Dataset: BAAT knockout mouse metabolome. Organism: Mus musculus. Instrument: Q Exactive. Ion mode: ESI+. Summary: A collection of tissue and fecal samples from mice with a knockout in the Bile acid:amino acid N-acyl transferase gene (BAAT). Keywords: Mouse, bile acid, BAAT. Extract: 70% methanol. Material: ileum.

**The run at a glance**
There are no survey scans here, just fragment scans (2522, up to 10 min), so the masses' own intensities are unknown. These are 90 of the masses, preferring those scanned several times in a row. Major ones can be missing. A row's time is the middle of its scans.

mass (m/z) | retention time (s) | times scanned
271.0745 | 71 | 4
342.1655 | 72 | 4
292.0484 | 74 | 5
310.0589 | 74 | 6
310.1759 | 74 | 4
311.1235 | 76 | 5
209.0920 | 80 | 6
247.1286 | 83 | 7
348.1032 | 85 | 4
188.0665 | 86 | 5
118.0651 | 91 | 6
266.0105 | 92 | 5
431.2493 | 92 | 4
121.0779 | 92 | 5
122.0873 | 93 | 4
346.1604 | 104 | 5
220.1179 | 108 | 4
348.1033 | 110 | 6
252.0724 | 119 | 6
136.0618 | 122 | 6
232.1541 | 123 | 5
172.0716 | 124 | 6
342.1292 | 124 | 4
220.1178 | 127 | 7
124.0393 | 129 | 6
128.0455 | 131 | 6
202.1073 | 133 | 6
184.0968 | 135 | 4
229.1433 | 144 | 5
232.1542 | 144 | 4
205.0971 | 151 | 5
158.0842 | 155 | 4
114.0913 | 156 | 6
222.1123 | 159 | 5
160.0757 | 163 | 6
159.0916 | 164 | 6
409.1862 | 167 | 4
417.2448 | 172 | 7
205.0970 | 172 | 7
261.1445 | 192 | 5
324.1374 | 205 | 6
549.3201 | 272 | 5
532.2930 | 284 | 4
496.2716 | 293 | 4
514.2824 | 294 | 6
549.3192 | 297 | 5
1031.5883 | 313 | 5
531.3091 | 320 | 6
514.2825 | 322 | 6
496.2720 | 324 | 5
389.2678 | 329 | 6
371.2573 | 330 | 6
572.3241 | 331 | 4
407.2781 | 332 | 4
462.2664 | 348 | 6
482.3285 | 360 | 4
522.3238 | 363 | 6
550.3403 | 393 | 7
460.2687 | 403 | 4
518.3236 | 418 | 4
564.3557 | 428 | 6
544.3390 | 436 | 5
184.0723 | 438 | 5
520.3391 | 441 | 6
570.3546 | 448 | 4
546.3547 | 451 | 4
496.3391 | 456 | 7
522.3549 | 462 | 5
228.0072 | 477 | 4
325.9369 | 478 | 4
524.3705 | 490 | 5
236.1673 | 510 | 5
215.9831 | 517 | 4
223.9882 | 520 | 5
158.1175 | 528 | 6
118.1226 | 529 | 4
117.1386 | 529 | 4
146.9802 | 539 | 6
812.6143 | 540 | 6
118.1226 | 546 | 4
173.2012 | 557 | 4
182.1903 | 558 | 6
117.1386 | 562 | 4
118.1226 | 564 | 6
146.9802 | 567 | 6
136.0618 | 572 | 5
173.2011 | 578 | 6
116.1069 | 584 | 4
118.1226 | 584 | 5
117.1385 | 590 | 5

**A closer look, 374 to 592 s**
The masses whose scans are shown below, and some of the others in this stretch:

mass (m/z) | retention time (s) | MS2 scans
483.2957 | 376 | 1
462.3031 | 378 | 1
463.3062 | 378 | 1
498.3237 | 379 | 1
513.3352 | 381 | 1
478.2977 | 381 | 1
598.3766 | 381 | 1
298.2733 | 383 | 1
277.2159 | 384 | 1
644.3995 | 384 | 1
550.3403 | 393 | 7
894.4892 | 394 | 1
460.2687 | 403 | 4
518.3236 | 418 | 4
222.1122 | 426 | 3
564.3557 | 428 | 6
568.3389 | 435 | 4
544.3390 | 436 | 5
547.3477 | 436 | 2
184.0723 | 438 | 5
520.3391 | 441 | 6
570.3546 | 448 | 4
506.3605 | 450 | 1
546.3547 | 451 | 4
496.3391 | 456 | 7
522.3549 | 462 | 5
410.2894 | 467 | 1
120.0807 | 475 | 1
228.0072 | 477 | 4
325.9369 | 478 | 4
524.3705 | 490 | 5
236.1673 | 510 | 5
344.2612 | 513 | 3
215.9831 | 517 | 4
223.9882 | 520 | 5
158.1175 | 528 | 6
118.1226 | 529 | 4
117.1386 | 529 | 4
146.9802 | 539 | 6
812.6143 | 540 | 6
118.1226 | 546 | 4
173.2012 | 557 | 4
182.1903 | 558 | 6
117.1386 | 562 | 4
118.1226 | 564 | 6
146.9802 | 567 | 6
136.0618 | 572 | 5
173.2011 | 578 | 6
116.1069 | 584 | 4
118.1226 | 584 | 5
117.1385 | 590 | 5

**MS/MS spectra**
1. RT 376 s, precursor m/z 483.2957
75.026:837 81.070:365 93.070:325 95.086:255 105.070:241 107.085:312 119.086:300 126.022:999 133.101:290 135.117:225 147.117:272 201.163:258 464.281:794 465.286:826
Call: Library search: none. No confident formula. Mass differences fit H2O to 465.286. By mass alone: 147.117 C11H15+, 135.117 C10H15+, 133.101 C10H13+, 119.086 C9H11+, 107.085 C8H11+, 105.070 C8H9+, 95.086 C7H11+, 93.070 C7H9+, 81.070 C6H9+.

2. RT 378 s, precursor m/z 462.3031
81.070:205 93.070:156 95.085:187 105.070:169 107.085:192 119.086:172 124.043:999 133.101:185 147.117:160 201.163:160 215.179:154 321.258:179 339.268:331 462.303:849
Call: Ion formula C27H44NO3S+; adduct and structure open. Likely class: Steroids and steroid derivatives.
Peak formulas, by exact mass:
- 81.070 C6H9+
- 93.070 C7H9+
- 95.085 C7H11+
- 105.070 C8H9+
- 107.085 C8H11+
- 119.086 C9H11+
- 124.043 C3H10NO2S+
- 133.101 C10H13+
- 147.117 C11H15+
- 201.163 C15H21+
- 215.179 C16H23+
- 321.258 C24H33+
- 339.268 C24H35O+
- 462.303 C27H44NO3S+ precursor

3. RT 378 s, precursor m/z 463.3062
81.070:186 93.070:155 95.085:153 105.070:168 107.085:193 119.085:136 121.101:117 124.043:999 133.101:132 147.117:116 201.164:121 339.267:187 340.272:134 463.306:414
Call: Likely formula C27H47NO5S ([M+H-2H2O]+, ion C27H44NO3S+). Likely class: Steroids and steroid derivatives. What was isolated is the M+1 isotope of that ion.

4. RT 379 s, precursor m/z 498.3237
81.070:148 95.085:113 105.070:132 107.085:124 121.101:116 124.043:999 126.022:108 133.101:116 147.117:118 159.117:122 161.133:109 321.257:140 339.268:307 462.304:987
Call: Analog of Taurodeoxycholic acid (CC(CCC(=O)NCCS(=O)(=O)O)C1CCC2C3CCC4CC(O)CCC4(C)C3CC(O)C12C); mass difference -1.9793, +CH2 -O. Ion C27H48NO5S+, neutral C27H47NO5S. Treat the relationship as a lead only.
Peak formulas, by exact mass:
- 81.070 C6H9+
- 95.085 C7H11+
- 105.070 C8H9+
- 107.085 C8H11+
- 121.101 C9H13+
- 124.043 C3H10NO2S+
- 126.022 C2H8NO3S+
- 133.101 C10H13+
- 147.117 C11H15+
- 159.117 C12H15+
- 161.133 C12H17+
- 321.257 C24H33+
- 339.268 C24H35O+
- 462.304 C27H44NO3S+ loss of 2 H2O

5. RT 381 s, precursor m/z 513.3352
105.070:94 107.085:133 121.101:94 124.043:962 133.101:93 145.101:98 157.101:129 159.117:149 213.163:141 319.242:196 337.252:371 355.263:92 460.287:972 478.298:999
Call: Tentative composition C27H49N2O5S+. Likely class: Steroids and steroid derivatives.
Peak formulas, by exact mass:
- 105.070 C8H9+
- 107.085 C8H11+
- 121.101 C9H13+
- 124.043 C3H10NO2S+
- 133.101 C10H13+
- 145.101 C11H13+
- 157.101 C12H13+
- 159.117 C12H15+
- 213.163 C16H21+
- 355.263 C24H35O2+
- 460.287 C27H42NO3S+ loss of 2 H2O + NH3
- 478.298 C27H44NO4S+ loss of H2O + NH3
Possible structures for C27H45NO5S [M+NH4]+ (probability):
- CC(CCC(=O)NCCS(C)(=O)=O)C1CCC2C3C(O)CC4CC(=O)CCC4(C)C3CCC12C (in silico) 0.11
- other 0.89

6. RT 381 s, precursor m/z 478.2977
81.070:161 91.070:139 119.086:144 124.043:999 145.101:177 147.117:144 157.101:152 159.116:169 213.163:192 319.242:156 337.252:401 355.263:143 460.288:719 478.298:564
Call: Tentative composition C27H44NO4S+.
Peak formulas, by exact mass:
- 81.070 C6H9+
- 119.086 C9H11+
- 124.043 C3H10NO2S+
- 145.101 C11H13+
- 147.117 C11H15+
- 157.101 C12H13+
- 159.116 C12H15+
- 213.163 C16H21+
- 319.242 C24H31+
- 337.252 C24H33O+
- 355.263 C24H35O2+
- 460.288 C27H42NO3S+ loss of H2O
- 478.298 C27H44NO4S+ precursor

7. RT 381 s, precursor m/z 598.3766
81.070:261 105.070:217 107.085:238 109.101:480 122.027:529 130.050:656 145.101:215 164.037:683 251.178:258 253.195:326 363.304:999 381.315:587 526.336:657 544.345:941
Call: Tentative composition C32H56NO7S+.
Peak formulas, by exact mass:
- 81.070 C6H9+
- 105.070 C8H9+
- 107.085 C8H11+
- 109.101 C8H13+
- 122.027 C3H8NO2S+
- 130.050 C5H8NO3+
- 145.101 C11H13+
- 164.037 C5H10NO3S+
- 251.178 C19H23+
- 253.195 C19H25+
- 381.315 C27H41O+
- 526.336 C32H48NO3S+
- 544.345 C32H50NO4S+ loss of 3 H2O

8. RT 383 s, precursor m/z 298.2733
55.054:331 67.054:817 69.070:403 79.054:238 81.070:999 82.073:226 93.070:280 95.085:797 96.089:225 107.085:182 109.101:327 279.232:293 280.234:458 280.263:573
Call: Ion formula C18H36NO2+; adduct and structure open.
Peak formulas, by exact mass:
- 55.054 C4H7+
- 67.054 C5H7+
- 69.070 C5H9+
- 79.054 C6H7+
- 81.070 C6H9+
- 93.070 C7H9+
- 95.085 C7H11+
- 107.085 C8H11+
- 109.101 C8H13+
- 280.263 C18H34NO+ loss of H2O

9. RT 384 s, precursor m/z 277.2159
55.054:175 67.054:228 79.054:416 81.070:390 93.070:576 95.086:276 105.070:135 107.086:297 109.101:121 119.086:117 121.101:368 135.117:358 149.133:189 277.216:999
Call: [M+H-H2O]+ of FA 18:3;O, C18H30O3; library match, given at the level the spectrum supports. The places of the oxygens and of any double bond are not determined. Class: fatty acid.
Peak formulas, by exact mass:
- 55.054 C4H7+
- 67.054 C5H7+
- 79.054 C6H7+
- 81.070 C6H9+
- 93.070 C7H9+
- 95.086 C7H11+
- 105.070 C8H9+
- 107.086 C8H11+
- 109.101 C8H13+
- 119.086 C9H11+
- 121.101 C9H13+
- 135.117 C10H15+
- 149.133 C11H17+
- 277.216 C18H29O2+ precursor

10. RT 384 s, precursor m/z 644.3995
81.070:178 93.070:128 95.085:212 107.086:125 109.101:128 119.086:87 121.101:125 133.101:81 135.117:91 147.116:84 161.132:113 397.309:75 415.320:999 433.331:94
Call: Likely formula C33H54O11 ([M+NH4]+, ion C33H58NO11+). Likely class: Steroids and steroid derivatives.
Peak formulas, by exact mass:
- 81.070 C6H9+
- 93.070 C7H9+
- 95.085 C7H11+
- 107.086 C8H11+
- 109.101 C8H13+
- 119.086 C9H11+
- 121.101 C9H13+
- 133.101 C10H13+
- 135.117 C10H15+
- 147.116 C11H15+
- 161.132 C12H17+
- 415.320 C27H43O3+
- 433.331 C27H45O4+

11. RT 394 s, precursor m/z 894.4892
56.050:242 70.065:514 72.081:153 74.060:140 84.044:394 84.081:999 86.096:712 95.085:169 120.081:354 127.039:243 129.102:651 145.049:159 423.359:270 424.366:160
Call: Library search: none. No confident formula. By mass alone: 145.049 C6H9O4+, 129.102 C6H13N2O+, 127.039 C6H7O3+, 120.081 C8H10N+, 95.085 C7H11+, 86.096 C5H12N+, 84.081 C5H10N+, 84.044 C4H6NO+, 74.060 C3H8NO+, 72.081 C4H10N+, 70.065 C4H8N+, 56.050 C3H6N+.

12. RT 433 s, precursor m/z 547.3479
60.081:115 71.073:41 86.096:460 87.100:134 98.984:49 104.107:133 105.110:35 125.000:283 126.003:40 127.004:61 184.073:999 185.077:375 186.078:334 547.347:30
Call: Level 3: related to LPC 20:3, with +N -CH (+0.9952 Da). Ion C27H52N2O7P+, neutral C27H51N2O7P. The link is tentative.
Peak formulas, by exact mass:
- 60.081 C3H10N+
- 86.096 C5H12N+
- 98.984 H4O4P+
- 104.107 C5H14NO+
- 125.000 C2H6O4P+
- 184.073 C5H15NO4P+
- 547.347 C27H52N2O7P+ precursor

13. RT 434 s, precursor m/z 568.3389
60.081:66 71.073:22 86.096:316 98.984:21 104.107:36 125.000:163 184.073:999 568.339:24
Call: [M+H]+ of LPC 22:6, C30H50NO7P (rule-based lipid annotation).
Peak formulas, by exact mass:
- 60.081 C3H10N+
- 86.096 C5H12N+
- 125.000 C2H6O4P+
- 184.073 C5H15NO4P+
- 568.339 C30H51NO7P+ precursor

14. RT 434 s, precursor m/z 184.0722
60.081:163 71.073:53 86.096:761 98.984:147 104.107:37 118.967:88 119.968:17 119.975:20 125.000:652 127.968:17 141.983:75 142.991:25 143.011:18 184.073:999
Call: Ion formula C5H15NO4P+; adduct and structure open. Possibly formed in the source.
Peak formulas, by exact mass:
- 60.081 C3H10N+
- 86.096 C5H12N+ loss of H3PO4
- 98.984 H4O4P+ loss of C5H11N
- 104.107 C5H14NO+ loss of HPO3
- 125.000 C2H6O4P+ loss of C3H9N
- 184.073 C5H15NO4P+ precursor

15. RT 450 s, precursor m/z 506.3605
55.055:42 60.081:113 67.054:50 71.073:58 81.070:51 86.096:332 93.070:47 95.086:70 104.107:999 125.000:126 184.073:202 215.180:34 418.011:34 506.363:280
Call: Probably LPC O-18:2, C26H52NO6P, as [M+H]+.
Peak formulas, by exact mass:
- 55.055 C4H7+
- 60.081 C3H10N+
- 67.054 C5H7+
- 81.070 C6H9+
- 86.096 C5H12N+
- 93.070 C7H9+
- 95.086 C7H11+
- 104.107 C5H14NO+
- 125.000 C2H6O4P+
- 184.073 C5H15NO4P+
- 506.363 C26H53NO6P+ precursor

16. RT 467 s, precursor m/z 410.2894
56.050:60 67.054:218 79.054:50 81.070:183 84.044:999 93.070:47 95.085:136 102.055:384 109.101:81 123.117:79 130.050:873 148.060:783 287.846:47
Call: Likely formula C23H39NO5 ([M+H]+, ion C23H40NO5+). Likely class: Carboxylic acids and derivatives.
Peak formulas, by exact mass:
- 56.050 C3H6N+
- 67.054 C5H7+
- 79.054 C6H7+
- 81.070 C6H9+
- 84.044 C4H6NO+
- 93.070 C7H9+
- 95.085 C7H11+
- 102.055 C4H8NO2+
- 109.101 C8H13+
- 123.117 C9H15+
- 130.050 C5H8NO3+
- 148.060 C5H10NO4+

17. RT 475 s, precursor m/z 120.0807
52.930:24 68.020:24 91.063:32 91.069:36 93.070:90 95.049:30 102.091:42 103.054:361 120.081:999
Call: Ion formula C8H10N+; adduct and structure open. This scan alone may not settle the call.
Peak formulas, by exact mass:
- 93.070 C7H9+ loss of HCN
- 103.054 C8H7+ loss of NH3
- 120.081 C8H10N+ precursor

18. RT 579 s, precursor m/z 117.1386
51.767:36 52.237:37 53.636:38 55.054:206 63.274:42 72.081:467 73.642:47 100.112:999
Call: Likely formula C6H16N2 ([M+H]+, ion C6H17N2+). Likely class: Organonitrogen compounds.
Peak formulas, by exact mass:
- 55.054 C4H7+
- 72.081 C4H10N+ loss of C2H7N
- 100.112 C6H14N+ loss of NH3

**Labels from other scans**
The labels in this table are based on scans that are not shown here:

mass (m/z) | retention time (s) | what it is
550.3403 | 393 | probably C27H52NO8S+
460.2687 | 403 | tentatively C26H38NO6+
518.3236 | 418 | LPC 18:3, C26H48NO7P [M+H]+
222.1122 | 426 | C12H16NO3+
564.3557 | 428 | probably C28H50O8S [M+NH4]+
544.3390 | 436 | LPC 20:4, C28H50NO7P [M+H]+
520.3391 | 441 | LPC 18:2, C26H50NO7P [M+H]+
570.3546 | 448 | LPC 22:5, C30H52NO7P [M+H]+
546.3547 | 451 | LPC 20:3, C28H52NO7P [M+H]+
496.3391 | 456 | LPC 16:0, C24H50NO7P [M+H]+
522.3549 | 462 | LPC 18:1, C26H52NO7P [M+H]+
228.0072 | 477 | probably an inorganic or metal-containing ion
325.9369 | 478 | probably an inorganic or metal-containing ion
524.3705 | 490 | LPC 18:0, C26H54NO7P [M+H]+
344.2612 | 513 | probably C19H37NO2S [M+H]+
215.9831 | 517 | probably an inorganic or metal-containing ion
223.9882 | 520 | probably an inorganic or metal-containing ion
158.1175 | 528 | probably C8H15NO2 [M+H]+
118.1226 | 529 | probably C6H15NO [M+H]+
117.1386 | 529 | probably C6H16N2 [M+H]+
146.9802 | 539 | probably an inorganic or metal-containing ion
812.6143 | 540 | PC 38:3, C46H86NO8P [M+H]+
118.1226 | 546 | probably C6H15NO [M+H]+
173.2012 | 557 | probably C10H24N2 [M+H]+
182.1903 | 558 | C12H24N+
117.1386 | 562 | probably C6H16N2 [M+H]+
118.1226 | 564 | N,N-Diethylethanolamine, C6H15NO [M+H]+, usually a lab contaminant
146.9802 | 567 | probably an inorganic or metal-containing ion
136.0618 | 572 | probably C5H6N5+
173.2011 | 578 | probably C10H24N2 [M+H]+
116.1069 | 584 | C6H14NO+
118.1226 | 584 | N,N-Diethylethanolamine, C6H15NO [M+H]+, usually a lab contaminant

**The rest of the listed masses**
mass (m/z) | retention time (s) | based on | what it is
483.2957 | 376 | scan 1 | unknown
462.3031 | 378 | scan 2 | C27H44NO3S+
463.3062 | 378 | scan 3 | perhaps an isotope peak of C27H44NO3S+
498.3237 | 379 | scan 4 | C27H48NO5S+
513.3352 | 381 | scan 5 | tentatively C27H49N2O5S+
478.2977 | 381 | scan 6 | tentatively C27H44NO4S+
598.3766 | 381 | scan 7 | tentatively C32H56NO7S+
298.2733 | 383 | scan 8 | C18H36NO2+
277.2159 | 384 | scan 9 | putatively FA 18:3;O, C18H30O3 [M+H-H2O]+
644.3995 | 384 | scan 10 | probably C33H54O11 [M+NH4]+
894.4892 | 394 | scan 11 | unknown
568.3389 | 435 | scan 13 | LPC 22:6, C30H50NO7P [M+H]+
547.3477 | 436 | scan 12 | C27H52N2O7P+
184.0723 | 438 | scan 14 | C5H15NO4P+
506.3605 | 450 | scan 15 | likely LPC O-18:2, C26H52NO6P [M+H]+
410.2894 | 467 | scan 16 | probably C23H39NO5 [M+H]+
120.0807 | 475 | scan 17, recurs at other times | probably C8H10N+ (perhaps background, or a peak's tail)
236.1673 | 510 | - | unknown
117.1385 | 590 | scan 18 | probably C6H16N2 [M+H]+